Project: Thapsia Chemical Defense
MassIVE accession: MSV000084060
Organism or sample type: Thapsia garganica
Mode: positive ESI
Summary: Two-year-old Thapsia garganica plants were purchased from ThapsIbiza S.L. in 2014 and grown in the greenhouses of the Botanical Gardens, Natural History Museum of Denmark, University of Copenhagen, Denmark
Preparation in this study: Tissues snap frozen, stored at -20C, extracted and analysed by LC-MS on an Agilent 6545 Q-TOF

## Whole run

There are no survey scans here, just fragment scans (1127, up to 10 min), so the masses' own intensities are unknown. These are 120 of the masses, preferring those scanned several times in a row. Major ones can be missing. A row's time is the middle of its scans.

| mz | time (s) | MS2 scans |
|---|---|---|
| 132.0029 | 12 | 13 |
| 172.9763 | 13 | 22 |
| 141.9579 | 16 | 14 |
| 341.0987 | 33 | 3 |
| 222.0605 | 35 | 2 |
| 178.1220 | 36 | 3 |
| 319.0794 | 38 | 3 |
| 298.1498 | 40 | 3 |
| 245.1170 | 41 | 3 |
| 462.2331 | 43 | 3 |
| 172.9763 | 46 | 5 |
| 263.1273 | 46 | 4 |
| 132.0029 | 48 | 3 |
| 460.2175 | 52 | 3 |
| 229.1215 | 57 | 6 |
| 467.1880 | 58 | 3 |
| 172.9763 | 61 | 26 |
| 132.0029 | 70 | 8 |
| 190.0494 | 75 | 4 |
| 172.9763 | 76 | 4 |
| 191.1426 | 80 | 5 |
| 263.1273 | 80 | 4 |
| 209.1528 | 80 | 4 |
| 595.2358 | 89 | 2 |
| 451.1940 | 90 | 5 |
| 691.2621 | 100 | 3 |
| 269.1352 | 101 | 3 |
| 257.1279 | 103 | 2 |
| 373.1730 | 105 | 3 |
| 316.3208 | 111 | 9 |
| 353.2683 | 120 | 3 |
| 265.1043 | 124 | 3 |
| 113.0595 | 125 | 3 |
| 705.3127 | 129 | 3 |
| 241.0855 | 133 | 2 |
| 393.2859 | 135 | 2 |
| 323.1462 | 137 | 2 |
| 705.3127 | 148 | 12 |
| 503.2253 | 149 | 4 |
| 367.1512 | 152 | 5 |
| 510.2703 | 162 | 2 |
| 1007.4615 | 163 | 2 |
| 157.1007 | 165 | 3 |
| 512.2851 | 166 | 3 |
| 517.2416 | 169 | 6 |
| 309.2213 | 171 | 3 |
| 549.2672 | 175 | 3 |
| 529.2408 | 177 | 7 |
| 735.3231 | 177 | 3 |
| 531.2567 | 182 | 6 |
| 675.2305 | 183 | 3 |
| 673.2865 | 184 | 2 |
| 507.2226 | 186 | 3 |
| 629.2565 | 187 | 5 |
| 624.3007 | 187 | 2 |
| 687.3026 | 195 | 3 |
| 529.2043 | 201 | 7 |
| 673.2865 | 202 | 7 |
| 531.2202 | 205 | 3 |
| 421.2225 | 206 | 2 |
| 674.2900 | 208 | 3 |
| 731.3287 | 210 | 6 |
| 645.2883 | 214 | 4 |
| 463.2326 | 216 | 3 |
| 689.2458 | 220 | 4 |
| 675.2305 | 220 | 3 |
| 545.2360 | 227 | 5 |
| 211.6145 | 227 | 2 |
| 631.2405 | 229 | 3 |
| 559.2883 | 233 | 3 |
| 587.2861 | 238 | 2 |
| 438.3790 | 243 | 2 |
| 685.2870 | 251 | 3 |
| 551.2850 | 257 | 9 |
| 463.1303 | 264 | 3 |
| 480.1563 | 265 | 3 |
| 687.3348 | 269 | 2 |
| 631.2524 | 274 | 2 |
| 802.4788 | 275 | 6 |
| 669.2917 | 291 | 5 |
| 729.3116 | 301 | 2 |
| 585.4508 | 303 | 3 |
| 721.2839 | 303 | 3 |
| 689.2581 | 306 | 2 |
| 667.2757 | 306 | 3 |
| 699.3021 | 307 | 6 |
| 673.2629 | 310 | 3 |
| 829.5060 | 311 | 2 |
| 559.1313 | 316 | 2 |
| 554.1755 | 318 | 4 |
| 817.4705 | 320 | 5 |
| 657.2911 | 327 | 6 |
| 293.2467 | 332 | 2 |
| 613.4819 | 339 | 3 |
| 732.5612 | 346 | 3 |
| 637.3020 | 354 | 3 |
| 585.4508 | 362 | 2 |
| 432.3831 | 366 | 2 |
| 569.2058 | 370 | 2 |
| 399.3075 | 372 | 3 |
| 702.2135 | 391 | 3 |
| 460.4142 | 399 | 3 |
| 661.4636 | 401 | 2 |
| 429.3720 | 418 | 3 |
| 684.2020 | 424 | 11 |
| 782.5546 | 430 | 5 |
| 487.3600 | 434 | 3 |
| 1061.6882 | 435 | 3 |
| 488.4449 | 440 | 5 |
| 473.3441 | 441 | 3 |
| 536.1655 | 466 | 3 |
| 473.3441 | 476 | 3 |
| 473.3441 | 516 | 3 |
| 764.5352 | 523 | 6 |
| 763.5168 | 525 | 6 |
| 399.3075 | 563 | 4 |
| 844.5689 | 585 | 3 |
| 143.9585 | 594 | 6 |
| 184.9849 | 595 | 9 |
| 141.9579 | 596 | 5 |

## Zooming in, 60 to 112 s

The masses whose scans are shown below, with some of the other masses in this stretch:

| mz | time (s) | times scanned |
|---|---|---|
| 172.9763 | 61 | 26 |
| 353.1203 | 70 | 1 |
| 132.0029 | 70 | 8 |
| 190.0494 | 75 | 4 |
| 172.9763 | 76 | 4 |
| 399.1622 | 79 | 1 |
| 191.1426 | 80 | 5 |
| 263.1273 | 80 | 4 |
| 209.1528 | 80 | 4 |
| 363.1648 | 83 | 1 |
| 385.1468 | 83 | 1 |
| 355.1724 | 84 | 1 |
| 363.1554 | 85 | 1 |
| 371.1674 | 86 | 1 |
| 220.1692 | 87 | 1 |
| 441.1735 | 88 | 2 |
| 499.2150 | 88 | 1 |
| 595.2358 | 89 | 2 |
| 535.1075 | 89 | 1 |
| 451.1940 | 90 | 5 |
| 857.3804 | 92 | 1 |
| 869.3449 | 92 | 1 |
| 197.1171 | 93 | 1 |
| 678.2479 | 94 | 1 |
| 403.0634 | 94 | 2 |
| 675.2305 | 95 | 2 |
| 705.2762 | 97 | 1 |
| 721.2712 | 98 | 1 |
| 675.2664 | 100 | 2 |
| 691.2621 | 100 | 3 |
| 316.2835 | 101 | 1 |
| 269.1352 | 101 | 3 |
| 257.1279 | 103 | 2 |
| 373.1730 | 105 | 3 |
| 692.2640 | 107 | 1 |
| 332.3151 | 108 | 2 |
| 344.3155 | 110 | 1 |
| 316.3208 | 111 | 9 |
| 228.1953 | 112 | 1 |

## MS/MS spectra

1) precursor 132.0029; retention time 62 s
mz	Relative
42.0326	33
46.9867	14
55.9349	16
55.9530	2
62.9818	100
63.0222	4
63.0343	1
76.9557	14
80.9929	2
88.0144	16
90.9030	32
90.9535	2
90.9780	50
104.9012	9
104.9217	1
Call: Reads as inorganic or metal-containing ion. Confidence 0.80.

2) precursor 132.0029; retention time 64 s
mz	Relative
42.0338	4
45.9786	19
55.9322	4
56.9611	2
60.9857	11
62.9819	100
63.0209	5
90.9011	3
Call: Reads as inorganic or metal-containing ion. Confidence 0.80.

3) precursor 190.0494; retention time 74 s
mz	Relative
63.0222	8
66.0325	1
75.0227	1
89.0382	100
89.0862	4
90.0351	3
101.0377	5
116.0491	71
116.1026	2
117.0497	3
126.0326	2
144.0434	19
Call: C10H7NO3, seen as [M+H]+. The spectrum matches Kynurenic acid, OC(=O)c1cc(=O)c2ccccc2[nH]1 (MSI level 2). A positional isomer or stereoisomer could give the same spectrum.
Fragment ions: 63.0222 = C5H3+ loss of C5H5NO3; 89.0382 = C7H5+ loss of C3H3NO3; 101.0377 = C8H5+ loss of C2H3NO3; 116.0491 = C8H6N+ loss of C2H2O3; 144.0434 = C9H6NO+ loss of CH2O2

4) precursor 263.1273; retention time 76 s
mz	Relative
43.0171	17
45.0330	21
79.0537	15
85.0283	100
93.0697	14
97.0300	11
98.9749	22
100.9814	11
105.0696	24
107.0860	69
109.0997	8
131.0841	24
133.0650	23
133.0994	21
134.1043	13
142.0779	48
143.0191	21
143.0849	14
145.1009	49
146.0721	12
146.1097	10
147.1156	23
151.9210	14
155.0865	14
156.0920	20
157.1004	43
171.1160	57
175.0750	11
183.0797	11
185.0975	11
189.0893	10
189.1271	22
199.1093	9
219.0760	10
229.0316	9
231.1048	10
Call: Likely formula C15H18O4 ([M+H]+, ion C15H19O4+). Confidence 0.92.
Fragment ions: 43.0171 = C2H3O+; 45.0330 = C2H5O+; 79.0537 = C6H7+ loss of C9H12O4; 85.0283 = C4H5O2+ loss of C11H14O2; 93.0697 = C7H9+ loss of C8H10O4; 105.0696 = C8H9+ loss of C7H10O4; 107.0860 = C8H11+ loss of C7H8O4; 109.0997 = C8H13+ loss of C7H6O4; 131.0841 = C10H11+ loss of C5H8O4; 133.0650 = C9H9O+ loss of C6H10O3; 142.0779 = C11H10+•; 143.0849 = C11H11+ loss of C4H8O4; 145.1009 = C11H13+ loss of C4H6O4; 146.0721 = C10H10O+•; 146.1097 = C11H14+•; 147.1156 = C11H15+ loss of C4H4O4; 156.0920 = C12H12+•; 157.1004 = C12H13+ loss of C3H6O4; 171.1160 = C13H15+ loss of C2H4O4; 175.0750 = C11H11O2+ loss of C4H8O2; 183.0797 = C13H11O+; 189.0893 = C12H13O2+ loss of C3H6O2; 189.1271 = C13H17O+ loss of C2H2O3

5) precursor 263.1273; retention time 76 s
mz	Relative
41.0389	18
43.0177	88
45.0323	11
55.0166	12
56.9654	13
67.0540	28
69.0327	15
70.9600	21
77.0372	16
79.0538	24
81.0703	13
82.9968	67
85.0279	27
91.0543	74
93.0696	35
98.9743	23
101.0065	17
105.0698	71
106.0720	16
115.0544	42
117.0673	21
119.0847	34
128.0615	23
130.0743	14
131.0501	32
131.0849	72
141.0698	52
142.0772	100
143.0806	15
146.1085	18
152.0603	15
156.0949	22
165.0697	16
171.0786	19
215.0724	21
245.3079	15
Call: Likely formula C15H18O4 ([M+H]+, ion C15H19O4+). Confidence 0.92. Class: Prenol lipids.
Fragment ions: 41.0389 = C3H5+; 43.0177 = C2H3O+; 45.0323 = C2H5O+; 55.0166 = C3H3O+; 67.0540 = C5H7+ loss of C10H12O4; 69.0327 = C4H5O+ loss of C11H14O3; 77.0372 = C6H5+ loss of C9H14O4; 79.0538 = C6H7+ loss of C9H12O4; 81.0703 = C6H9+ loss of C9H10O4; 85.0279 = C4H5O2+ loss of C11H14O2; 91.0543 = C7H7+ loss of C8H12O4; 93.0696 = C7H9+ loss of C8H10O4; 105.0698 = C8H9+ loss of C7H10O4; 115.0544 = C9H7+ loss of C6H12O4; 119.0847 = C9H11+ loss of C6H8O4; 128.0615 = C10H8+•; 131.0849 = C10H11+ loss of C5H8O4; 141.0698 = C11H9+ loss of C4H10O4; 142.0772 = C11H10+•; 146.1085 = C11H14+•; 165.0697 = C13H9+

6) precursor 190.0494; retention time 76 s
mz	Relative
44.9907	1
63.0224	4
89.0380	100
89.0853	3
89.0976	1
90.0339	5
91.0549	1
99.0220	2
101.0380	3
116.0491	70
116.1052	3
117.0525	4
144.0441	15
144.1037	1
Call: [M+H]+ of Kynurenic acid (C10H7NO3); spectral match. c1cccc2c(=O)cc(C(=O)O)[nH]c12 No standard was run, so an isomer is possible.
Fragment ions: 63.0224 = C5H3+ loss of C5H5NO3; 89.0380 = C7H5+ loss of C3H3NO3; 90.0339 = C6H4N+ loss of C4H4O3; 101.0380 = C8H5+ loss of C2H3NO3; 116.0491 = C8H6N+ loss of C2H2O3; 144.0441 = C9H6NO+ loss of CH2O2

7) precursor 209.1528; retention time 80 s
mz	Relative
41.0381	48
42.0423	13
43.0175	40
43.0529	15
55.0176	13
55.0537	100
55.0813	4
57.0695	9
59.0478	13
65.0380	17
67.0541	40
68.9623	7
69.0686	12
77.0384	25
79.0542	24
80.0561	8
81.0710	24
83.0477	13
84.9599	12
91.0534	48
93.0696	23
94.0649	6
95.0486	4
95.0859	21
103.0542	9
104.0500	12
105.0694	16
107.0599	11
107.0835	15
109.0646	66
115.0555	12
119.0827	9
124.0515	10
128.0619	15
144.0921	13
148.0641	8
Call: Composition C13H21O2+; not identified further. Confidence 1.00.
Fragment ions: 41.0381 = C3H5+ loss of C10H16O2; 43.0175 = C2H3O+ loss of C11H18O; 55.0176 = C3H3O+ loss of C10H18O; 55.0537 = C4H7+ loss of C9H14O2; 57.0695 = C4H9+ loss of C9H12O2; 59.0478 = C3H7O+ loss of C10H14O; 65.0380 = C5H5+ loss of C8H16O2; 67.0541 = C5H7+ loss of C8H14O2; 69.0686 = C5H9+ loss of C8H12O2; 77.0384 = C6H5+ loss of C7H16O2; 79.0542 = C6H7+ loss of C7H14O2; 83.0477 = C5H7O+ loss of C8H14O; 91.0534 = C7H7+ loss of C6H14O2; 93.0696 = C7H9+ loss of C6H12O2; 95.0486 = C6H7O+ loss of C7H14O; 95.0859 = C7H11+ loss of C6H10O2; 103.0542 = C8H7+; 105.0694 = C8H9+ loss of C5H12O2; 109.0646 = C7H9O+ loss of C6H12O; 124.0515 = C7H8O2+•; 144.0921 = C11H12+•

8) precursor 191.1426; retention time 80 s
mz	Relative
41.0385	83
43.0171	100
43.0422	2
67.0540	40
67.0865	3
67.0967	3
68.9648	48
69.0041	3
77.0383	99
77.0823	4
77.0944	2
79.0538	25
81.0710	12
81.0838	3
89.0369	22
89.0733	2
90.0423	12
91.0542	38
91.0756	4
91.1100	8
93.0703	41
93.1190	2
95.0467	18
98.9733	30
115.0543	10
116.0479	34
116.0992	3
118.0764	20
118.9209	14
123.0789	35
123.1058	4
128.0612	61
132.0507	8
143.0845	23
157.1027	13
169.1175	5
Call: Composition C13H19O+; not identified further. Confidence 0.97.
Fragment ions: 41.0385 = C3H5+ loss of C10H14O; 43.0171 = C2H3O+ loss of C11H16; 67.0540 = C5H7+ loss of C8H12O; 77.0383 = C6H5+ loss of C7H14O; 79.0538 = C6H7+ loss of C7H12O; 91.0542 = C7H7+ loss of C6H12O; 93.0703 = C7H9+ loss of C6H10O; 118.0764 = C9H10+•; 143.0845 = C11H11+
Chance of each structure for C13H18O [M+H]+: 4-(6,6-dimethyl-2-bicyclo[3.1.1]hept-2-enyl)but-3-en-2-one, CC(=O)C=CC1=CCC2CC1C2(C)C 0.16; 4-(2,6,6-trimethylcyclohex-2-en-1-ylidene)but-3-en-2-one, CC(=O)C=C=C1C(C)=CCCC1(C)C 0.07; CC(=O)C1=CC2(C)C(C)=CCCC2C1 (in silico) 0.03; not listed 0.74

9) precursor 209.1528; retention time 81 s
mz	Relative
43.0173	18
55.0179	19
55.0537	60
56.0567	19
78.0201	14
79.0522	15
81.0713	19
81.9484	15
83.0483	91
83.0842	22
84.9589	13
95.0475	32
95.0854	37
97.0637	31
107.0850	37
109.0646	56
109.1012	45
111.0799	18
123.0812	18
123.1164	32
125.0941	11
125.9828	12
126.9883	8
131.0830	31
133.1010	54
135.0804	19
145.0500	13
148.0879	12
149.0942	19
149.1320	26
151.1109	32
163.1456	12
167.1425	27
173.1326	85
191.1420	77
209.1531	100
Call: Composition C13H21O2+; not identified further. Confidence 1.00.
Fragment ions: 43.0173 = C2H3O+ loss of C11H18O; 55.0179 = C3H3O+ loss of C10H18O; 55.0537 = C4H7+ loss of C9H14O2; 83.0483 = C5H7O+ loss of C8H14O; 83.0842 = C6H11+ loss of C7H10O2; 95.0854 = C7H11+ loss of C6H10O2; 97.0637 = C6H9O+ loss of C7H12O; 107.0850 = C8H11+ loss of C5H10O2; 109.0646 = C7H9O+ loss of C6H12O; 109.1012 = C8H13+ loss of C5H8O2; 111.0799 = C7H11O+ loss of C6H10O; 123.0812 = C8H11O+ loss of C5H10O; 123.1164 = C9H15+ loss of C4H6O2; 133.1010 = C10H13+ loss of C3H8O2; 135.0804 = C9H11O+ loss of C4H10O; 148.0879 = C10H12O+•; 149.1320 = C11H17+ loss of C2H4O2; 151.1109 = C10H15O+ loss of C3H6O; 167.1425 = C11H19O+ loss of C2H2O; 173.1326 = C13H17+ loss of 2 H2O; 191.1420 = C13H19O+ loss of H2O; 209.1531 = precursor

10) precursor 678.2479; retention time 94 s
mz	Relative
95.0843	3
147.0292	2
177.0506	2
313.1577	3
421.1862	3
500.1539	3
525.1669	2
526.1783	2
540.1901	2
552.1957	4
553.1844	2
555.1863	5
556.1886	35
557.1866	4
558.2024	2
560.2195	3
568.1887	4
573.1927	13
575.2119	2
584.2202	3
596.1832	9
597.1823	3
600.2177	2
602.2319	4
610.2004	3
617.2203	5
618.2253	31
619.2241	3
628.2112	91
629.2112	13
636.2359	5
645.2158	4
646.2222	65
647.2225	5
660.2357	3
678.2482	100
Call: Candidate ion formulas, none certain: C31H40N3O14+, score 0.11. Mass differences fit CH4O to 646.2222, C2H4O2 to 618.2253.

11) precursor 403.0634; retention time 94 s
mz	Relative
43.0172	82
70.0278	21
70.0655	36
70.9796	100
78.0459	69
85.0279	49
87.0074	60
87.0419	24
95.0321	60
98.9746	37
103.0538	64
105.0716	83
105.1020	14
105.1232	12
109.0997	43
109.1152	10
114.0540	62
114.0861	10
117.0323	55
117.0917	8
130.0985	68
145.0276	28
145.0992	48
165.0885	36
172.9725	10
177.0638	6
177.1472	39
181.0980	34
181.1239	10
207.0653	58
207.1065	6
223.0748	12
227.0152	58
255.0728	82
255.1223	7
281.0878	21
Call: Small ions: 117.0917 C6H13O2+, 105.1020 C4H13N2O+, 103.0538 C8H7+, 87.0074 C3H3O3+, 85.0279 C4H5O2+, 70.0655 C4H8N+, 70.0278 C3H4NO+, 43.0172 C2H3O+. Possible markers: 70.0655 (proline immonium).

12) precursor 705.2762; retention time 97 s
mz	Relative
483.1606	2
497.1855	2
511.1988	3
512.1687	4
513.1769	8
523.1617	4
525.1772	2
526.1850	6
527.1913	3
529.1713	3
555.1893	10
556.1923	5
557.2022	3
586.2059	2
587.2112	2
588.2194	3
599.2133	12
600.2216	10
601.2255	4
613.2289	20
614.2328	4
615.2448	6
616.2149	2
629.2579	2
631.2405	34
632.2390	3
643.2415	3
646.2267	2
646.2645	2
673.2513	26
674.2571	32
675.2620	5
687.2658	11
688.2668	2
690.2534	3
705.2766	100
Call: Candidate ion formulas, none certain: C35H45O15+, score 0.79. The first would be C35H44O15 as [M+H]+. Assuming C35H45O15+: peaks explained: 687.2658 C35H43O14+, 673.2513 C34H41O14+, 643.2415 C33H39O13+, 631.2405 C32H39O13+, 629.2579 C33H41O12+, 615.2448 C32H39O12+, 613.2289 C32H37O12+, 599.2133 C31H35O12+, 587.2112 C30H35O12+, 557.2022 C29H33O11+, 529.1713 C27H29O11+, 527.1913 C28H31O10+, 523.1617 C21H31O15+, 511.1988 C21H35O14+, 497.1855 C20H33O14+, 483.1606 C26H27O9+. Mass differences fit H2O to 687.2658, CH4O to 673.2513.

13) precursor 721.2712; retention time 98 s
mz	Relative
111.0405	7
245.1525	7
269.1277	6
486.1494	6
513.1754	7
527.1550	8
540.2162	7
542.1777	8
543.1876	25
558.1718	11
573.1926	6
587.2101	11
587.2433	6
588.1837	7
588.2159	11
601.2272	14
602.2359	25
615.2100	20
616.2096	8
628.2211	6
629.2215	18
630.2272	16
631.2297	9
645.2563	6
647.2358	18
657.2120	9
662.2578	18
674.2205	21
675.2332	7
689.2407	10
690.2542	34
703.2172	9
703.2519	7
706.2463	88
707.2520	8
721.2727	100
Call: Candidate ion formulas, none certain: C35H45O16+, score 0.37. Mass differences fit CH4O to 689.2407.

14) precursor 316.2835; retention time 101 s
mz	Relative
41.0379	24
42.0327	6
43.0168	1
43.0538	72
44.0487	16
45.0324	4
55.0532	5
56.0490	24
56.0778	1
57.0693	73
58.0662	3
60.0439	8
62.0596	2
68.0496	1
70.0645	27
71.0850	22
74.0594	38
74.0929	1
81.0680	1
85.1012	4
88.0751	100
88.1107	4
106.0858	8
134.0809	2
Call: Likely formula C18H37NO3 ([M+H]+, ion C18H38NO3+). Confidence 0.77.
Fragment ions: 41.0379 = C3H5+; 42.0327 = C2H4N+; 43.0538 = C3H7+; 44.0487 = C2H6N+; 45.0324 = C2H5O+; 55.0532 = C4H7+; 56.0490 = C3H6N+; 57.0693 = C4H9+; 60.0439 = C2H6NO+; 70.0645 = C4H8N+; 71.0850 = C5H11+; 74.0594 = C3H8NO+; 85.1012 = C6H13+; 88.0751 = C4H10NO+; 106.0858 = C4H12NO2+

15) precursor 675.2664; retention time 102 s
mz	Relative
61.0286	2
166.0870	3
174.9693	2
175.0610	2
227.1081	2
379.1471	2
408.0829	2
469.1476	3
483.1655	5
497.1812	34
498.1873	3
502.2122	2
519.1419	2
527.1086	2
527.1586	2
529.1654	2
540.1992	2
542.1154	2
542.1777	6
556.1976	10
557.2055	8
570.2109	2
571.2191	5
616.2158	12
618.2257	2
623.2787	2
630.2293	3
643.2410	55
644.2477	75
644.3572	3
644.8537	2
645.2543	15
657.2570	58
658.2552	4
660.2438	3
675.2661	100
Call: Candidate ion formulas, none certain: C35H39N4O10+, score 0.20. Mass differences fit H2O to 657.2570, CH2O to 645.2543, CH4O to 643.2410.

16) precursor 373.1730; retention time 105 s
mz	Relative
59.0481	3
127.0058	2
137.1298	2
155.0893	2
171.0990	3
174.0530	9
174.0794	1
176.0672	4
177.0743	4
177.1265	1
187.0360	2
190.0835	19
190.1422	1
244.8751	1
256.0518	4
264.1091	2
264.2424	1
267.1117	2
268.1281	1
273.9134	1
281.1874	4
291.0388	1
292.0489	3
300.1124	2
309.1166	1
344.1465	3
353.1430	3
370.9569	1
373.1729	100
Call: Tentative composition C18H26N2NaO5+. Confidence 0.59.
Fragment ions: 59.0481 = C3H7O+; 171.0990 = C7H16NaO3+; 174.0530 = C8H9NNaO2+ loss of C10H17NO3; 176.0672 = C8H11NNaO2+ loss of C10H15NO3; 177.0743 = C7H13O5+ loss of C11H13N2Na; 187.0360 = C9H8NaO3+ loss of C9H18N2O2; 190.0835 = C9H13NNaO2+ loss of C9H13NO3; 267.1117 = C16H15N2O2+; 344.1465 = C17H23NNaO5+ loss of CH3N; 373.1729 = precursor

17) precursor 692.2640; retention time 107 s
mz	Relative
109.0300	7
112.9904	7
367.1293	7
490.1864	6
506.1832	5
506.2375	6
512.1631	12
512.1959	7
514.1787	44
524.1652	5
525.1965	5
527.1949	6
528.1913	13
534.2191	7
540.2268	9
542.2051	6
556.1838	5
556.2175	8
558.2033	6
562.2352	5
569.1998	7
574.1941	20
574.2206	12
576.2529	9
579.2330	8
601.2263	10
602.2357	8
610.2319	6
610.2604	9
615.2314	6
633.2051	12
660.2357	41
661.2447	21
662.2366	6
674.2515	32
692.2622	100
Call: Candidate ion formulas, none certain: C36H42N3O9S+, score 0.14. Mass differences fit H2O to 674.2515, CH4O to 660.2357.

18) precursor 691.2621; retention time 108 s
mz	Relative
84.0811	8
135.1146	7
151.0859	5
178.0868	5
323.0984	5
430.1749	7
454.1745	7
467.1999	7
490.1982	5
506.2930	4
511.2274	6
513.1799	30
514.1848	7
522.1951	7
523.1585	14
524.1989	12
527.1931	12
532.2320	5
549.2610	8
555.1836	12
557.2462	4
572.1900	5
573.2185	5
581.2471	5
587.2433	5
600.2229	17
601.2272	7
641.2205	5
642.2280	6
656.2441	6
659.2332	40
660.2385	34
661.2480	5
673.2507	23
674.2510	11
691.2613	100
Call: Candidate ion formulas, none certain: C38H40N2NaO9+, score 0.89; C35H39N4O11+, score 0.11. The first would be C38H40N2O9 as [M+Na]+. Assuming C38H40N2NaO9+: fragment formulas: 673.2507 C38H38N2NaO8+, 661.2480 C37H38N2NaO8+, 659.2332 C37H36N2NaO8+, 454.1745 C30H25NNaO2+, 430.1749 C28H25NNaO2+, 323.0984 C16H16N2NaO4+, 178.0868 C10H12NO2+, 151.0859 C8H11N2O+, 84.0811 C5H10N+. Mass differences fit H2O to 673.2507, CH2O to 661.2480, CH4O to 659.2332.

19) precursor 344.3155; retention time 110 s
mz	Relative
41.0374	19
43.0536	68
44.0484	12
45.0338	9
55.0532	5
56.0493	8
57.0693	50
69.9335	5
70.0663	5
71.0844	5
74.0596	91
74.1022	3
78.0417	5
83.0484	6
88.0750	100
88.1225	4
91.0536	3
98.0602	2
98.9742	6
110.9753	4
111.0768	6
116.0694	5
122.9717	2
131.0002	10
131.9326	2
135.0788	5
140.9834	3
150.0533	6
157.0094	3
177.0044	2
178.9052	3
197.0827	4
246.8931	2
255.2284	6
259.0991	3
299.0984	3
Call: Likely formula C20H41NO3 ([M+H]+, ion C20H42NO3+). Confidence 0.81.
Fragment ions: 41.0374 = C3H5+; 43.0536 = C3H7+; 44.0484 = C2H6N+; 45.0338 = C2H5O+; 55.0532 = C4H7+; 56.0493 = C3H6N+; 57.0693 = C4H9+; 71.0844 = C5H11+; 74.0596 = C3H8NO+; 83.0484 = C5H7O+; 88.0750 = C4H10NO+; 116.0694 = C5H10NO2+

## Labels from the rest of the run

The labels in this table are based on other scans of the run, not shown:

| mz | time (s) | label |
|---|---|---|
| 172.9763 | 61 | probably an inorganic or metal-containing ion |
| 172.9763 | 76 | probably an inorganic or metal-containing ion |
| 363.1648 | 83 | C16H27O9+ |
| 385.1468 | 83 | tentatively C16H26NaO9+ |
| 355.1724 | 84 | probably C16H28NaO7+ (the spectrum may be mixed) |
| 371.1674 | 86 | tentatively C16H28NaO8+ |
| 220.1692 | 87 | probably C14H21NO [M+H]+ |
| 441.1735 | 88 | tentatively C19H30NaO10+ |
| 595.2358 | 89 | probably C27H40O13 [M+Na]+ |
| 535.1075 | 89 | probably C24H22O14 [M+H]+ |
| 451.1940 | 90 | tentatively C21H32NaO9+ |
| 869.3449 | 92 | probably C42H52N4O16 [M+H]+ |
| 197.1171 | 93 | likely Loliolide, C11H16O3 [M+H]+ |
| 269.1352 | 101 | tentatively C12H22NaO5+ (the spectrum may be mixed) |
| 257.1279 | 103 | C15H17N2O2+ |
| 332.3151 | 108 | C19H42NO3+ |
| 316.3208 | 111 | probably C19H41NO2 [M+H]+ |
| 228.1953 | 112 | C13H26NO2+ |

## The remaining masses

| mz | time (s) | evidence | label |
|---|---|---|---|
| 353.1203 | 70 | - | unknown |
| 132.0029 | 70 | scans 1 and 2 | probably an inorganic or metal-containing ion |
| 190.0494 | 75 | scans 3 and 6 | putatively Kynurenic acid, C10H7NO3 [M+H]+ |
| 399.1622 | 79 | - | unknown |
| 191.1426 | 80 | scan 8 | C13H19O+ |
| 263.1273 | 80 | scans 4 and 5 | probably C15H18O4 [M+H]+ |
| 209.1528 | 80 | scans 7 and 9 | C13H21O2+ |
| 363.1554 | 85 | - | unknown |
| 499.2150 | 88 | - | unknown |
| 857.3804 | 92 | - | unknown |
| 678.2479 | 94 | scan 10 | unknown |
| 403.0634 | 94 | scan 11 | unknown |
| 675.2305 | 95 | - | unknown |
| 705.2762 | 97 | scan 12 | unknown |
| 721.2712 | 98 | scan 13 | unknown |
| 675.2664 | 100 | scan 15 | unknown |
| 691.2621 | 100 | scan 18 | unknown |
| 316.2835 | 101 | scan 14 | probably C18H37NO3 [M+H]+ |
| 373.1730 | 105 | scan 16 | tentatively C18H26N2NaO5+ |
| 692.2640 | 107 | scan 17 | unknown |
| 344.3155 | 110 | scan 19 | probably C20H41NO3 [M+H]+ |